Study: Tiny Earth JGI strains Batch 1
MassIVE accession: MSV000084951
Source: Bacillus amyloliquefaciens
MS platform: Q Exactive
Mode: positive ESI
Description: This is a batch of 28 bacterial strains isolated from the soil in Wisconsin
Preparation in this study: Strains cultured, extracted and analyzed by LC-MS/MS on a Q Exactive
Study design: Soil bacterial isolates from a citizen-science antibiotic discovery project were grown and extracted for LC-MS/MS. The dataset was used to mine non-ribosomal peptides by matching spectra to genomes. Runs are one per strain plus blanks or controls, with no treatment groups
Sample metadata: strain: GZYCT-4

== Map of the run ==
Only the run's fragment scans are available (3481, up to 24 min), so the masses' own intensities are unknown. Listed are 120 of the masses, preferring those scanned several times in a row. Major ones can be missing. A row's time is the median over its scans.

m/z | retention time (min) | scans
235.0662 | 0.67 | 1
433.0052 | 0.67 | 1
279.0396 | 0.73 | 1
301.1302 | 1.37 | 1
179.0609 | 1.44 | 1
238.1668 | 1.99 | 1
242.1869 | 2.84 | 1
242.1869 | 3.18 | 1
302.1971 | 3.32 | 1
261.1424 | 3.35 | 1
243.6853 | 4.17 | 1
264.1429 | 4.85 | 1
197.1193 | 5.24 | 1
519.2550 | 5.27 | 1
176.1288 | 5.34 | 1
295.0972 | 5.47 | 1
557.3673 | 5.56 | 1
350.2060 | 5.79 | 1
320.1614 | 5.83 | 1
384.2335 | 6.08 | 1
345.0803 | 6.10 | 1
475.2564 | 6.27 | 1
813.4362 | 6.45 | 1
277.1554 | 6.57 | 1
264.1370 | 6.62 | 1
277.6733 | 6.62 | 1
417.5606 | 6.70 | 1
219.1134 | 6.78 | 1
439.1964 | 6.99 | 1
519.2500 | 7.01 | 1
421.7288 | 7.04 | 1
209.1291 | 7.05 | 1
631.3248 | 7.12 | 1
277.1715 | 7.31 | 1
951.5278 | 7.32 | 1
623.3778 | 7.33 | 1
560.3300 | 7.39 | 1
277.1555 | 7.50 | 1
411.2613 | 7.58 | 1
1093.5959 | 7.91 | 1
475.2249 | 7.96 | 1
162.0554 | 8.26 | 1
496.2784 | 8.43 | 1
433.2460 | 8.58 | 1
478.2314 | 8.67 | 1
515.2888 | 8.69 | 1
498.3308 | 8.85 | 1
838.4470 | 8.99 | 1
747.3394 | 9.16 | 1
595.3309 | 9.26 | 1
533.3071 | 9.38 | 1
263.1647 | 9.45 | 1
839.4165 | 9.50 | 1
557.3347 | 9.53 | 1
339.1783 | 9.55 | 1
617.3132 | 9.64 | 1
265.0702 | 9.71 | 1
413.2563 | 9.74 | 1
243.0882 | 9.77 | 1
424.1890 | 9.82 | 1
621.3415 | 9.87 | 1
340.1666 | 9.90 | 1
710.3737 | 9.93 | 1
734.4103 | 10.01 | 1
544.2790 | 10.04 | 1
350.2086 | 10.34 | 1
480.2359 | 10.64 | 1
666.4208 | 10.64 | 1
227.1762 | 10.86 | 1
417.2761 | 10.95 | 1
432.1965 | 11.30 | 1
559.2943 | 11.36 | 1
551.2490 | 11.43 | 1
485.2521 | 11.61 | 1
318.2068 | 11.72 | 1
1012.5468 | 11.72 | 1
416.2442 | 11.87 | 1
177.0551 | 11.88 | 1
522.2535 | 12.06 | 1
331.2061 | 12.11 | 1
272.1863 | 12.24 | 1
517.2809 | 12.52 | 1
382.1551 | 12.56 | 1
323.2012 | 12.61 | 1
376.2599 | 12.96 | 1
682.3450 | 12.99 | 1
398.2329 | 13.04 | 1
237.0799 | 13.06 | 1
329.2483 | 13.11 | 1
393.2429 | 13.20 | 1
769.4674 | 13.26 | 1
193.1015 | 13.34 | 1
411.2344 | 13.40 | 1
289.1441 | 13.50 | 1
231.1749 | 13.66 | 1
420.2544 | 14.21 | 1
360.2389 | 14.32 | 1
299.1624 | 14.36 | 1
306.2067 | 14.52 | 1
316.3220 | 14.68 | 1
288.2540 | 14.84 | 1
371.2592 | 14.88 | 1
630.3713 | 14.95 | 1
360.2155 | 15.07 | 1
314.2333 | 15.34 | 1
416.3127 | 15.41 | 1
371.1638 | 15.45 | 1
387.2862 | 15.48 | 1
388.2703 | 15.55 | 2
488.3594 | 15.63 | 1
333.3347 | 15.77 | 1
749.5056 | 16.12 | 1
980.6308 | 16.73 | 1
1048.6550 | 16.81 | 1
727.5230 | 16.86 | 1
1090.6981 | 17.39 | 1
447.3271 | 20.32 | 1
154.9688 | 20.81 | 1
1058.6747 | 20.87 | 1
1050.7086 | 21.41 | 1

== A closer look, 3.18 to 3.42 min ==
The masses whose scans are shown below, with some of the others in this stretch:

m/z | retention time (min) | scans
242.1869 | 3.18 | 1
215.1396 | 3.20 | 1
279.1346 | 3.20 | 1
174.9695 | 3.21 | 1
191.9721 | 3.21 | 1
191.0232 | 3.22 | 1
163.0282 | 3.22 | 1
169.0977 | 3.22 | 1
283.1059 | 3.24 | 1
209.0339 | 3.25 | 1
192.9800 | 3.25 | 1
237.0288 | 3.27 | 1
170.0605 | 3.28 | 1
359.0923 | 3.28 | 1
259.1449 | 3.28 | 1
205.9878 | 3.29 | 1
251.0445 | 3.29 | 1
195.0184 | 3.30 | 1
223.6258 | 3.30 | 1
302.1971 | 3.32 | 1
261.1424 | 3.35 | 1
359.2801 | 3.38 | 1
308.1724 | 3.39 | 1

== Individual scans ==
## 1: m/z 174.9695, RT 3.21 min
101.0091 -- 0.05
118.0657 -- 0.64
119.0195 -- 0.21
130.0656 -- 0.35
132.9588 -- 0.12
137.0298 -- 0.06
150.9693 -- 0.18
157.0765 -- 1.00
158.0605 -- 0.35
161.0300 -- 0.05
Likely inorganic or metal-containing ion. This scan alone may not settle the call.

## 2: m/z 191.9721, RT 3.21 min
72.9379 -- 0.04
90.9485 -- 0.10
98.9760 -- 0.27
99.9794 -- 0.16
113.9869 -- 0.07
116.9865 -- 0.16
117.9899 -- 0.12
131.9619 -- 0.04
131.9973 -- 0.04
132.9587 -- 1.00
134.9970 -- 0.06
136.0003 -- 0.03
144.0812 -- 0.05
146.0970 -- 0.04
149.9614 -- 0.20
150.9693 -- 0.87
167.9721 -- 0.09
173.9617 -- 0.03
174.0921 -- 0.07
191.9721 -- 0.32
Likely inorganic or metal-containing ion.

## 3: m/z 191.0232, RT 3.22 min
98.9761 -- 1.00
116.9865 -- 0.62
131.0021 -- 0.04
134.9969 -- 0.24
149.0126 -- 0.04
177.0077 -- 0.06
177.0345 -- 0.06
Reads as calcium adduct ion (CaC5H11O5+).

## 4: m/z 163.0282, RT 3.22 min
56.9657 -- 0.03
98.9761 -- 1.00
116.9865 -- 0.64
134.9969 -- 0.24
Likely inorganic or metal-containing ion.

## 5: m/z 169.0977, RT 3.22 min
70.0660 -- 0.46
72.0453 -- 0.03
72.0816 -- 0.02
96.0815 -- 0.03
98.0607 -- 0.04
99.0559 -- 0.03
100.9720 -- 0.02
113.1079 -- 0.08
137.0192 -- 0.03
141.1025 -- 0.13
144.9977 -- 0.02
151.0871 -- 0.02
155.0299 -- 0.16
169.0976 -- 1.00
Ion C8H13N2O2+, likely [M+H]+ of C8H12N2O2; structure open.
Assigned peaks:
- 169.0976 = precursor
- 151.0871 = C8H11N2O+
- 141.1025 = C7H13N2O+
- 113.1079 = C6H13N2+
- 99.0559 = C4H7N2O+
- 98.0607 = C5H8NO+
- 96.0815 = C6H10N+
- 72.0816 = C4H10N+
- 72.0453 = C3H6NO+
- 70.0660 = C4H8N+
Ranked candidates for C8H12N2O2 [M+H]+:
- Cyclo(-Ala-Pro), CC1N=C(O)C2CCCN2C1=O: 0.45
- not listed: 0.55

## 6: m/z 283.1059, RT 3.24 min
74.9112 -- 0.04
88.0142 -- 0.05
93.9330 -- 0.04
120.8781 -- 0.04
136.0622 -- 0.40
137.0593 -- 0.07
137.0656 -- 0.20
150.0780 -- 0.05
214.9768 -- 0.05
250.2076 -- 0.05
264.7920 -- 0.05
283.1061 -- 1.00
Ion formula C14H16N2NaO3+; adduct and structure open. This ion alone may not settle the call.

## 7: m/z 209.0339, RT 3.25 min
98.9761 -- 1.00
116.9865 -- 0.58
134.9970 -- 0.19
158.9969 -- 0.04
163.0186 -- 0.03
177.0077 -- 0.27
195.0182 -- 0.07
Reads as calcium adduct ion (CaC5H13O6+).

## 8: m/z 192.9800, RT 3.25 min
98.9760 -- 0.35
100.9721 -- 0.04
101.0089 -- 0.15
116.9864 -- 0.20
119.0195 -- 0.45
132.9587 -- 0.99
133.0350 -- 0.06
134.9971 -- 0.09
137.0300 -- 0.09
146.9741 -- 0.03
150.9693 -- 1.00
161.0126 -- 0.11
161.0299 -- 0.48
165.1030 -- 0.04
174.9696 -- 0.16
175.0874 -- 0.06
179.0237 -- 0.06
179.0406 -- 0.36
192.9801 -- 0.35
Reads as iron adduct ion (FeC4H9O5+).

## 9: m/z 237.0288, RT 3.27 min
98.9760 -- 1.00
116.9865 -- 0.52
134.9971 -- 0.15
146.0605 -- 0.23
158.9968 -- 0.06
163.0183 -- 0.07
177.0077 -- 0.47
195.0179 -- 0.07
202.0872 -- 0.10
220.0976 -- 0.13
Reads as calcium adduct ion (CaC7H12NO4Na+).

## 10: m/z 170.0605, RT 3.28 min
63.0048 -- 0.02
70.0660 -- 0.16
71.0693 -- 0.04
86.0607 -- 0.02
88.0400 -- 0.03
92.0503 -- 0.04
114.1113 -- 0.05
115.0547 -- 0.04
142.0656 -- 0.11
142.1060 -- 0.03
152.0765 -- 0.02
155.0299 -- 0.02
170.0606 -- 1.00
Ion formula probably C11H8NO+.

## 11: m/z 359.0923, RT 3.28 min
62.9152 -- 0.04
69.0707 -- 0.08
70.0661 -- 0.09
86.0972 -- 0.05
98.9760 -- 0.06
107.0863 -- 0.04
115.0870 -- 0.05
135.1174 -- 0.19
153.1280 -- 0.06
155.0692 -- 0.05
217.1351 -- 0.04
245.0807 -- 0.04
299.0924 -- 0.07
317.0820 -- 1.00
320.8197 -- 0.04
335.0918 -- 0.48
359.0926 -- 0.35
Ion formula probably C22H15O5+.
Assigned peaks:
- 359.0926 = precursor
- 317.0820 = C20H13O4+

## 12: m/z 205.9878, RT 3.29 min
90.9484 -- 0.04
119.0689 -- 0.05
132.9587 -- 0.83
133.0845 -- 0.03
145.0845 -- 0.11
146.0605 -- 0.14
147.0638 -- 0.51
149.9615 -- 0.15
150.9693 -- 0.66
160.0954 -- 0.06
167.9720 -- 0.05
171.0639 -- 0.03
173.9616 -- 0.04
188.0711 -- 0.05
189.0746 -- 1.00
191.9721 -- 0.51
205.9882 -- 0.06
Reads as iron adduct ion (FeC5H10O5+).

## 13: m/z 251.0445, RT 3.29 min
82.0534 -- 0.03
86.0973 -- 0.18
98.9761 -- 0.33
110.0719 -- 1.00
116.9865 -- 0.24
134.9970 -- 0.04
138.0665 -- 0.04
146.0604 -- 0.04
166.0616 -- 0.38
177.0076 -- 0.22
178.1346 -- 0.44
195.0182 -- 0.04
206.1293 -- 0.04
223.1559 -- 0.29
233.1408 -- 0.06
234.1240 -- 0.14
Small ions: 110.0719 C5H8N3+, 86.0973 C5H12N+.

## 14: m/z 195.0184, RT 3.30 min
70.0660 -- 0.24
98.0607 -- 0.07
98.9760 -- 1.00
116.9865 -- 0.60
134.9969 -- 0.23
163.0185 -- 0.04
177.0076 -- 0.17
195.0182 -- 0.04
Reads as calcium adduct ion (CaC4H11O6+).

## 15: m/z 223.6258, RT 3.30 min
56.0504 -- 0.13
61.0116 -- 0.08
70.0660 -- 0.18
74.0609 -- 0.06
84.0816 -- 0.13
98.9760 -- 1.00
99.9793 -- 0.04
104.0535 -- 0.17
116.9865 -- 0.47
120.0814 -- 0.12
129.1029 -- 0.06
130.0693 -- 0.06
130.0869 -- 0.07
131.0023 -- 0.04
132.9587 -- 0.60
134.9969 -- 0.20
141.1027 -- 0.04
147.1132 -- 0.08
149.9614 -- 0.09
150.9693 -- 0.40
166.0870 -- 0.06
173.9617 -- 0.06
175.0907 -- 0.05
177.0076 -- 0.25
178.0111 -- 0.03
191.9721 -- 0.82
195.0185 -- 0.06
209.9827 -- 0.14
Not annotated.

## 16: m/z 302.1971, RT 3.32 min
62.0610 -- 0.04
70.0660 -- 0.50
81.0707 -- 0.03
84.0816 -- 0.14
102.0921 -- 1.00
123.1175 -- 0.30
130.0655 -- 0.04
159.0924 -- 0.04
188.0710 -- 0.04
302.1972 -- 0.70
Ion formula probably C15H28NO5+.
Assigned peaks:
- 302.1972 = precursor
- 123.1175 = C9H15+
- 102.0921 = C5H12NO+
- 84.0816 = C5H10N+
- 70.0660 = C4H8N+

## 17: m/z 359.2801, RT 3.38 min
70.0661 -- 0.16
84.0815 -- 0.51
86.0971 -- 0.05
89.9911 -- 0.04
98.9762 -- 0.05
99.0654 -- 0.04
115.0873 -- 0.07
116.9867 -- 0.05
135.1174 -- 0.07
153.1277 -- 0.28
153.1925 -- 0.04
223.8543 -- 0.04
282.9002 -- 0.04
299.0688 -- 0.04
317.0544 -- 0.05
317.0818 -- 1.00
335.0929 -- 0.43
Small ions: 153.1277 C10H17O+, 135.1174 C10H15+, 115.0873 C5H11N2O+, 86.0971 C5H12N+, 84.0815 C5H10N+.

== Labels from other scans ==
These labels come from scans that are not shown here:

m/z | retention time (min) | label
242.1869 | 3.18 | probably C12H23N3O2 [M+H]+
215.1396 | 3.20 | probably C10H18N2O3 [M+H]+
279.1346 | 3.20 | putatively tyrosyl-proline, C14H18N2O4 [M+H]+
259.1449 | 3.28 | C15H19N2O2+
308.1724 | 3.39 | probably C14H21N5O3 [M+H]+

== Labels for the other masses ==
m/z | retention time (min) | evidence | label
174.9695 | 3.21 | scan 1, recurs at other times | probably an inorganic or metal-containing ion (perhaps background, or a peak's tail)
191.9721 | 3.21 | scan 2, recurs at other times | probably an inorganic or metal-containing ion (perhaps background, or a peak's tail)
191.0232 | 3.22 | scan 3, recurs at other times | probably a calcium adduct ion (perhaps background, or a peak's tail)
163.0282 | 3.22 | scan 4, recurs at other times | probably an inorganic or metal-containing ion (perhaps background, or a peak's tail)
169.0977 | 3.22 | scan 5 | probably C8H12N2O2 [M+H]+
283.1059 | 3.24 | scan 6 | probably C14H16N2NaO3+
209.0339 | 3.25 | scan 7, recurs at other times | probably a calcium adduct ion (perhaps background, or a peak's tail)
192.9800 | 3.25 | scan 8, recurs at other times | probably an iron adduct ion (perhaps background, or a peak's tail)
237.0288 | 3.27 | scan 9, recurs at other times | probably a calcium adduct ion (perhaps background, or a peak's tail)
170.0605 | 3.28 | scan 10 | tentatively C11H8NO+
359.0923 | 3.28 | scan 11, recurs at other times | tentatively C22H15O5+ (perhaps background, or a peak's tail)
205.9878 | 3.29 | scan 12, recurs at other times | probably an iron adduct ion (perhaps background, or a peak's tail)
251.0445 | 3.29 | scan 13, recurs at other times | not assigned (perhaps background, or a peak's tail)
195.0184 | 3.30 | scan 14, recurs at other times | probably a calcium adduct ion (perhaps background, or a peak's tail)
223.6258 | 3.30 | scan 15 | not assigned
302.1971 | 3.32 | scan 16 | tentatively C15H28NO5+
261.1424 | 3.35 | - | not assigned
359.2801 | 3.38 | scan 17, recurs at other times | not assigned (perhaps background, or a peak's tail)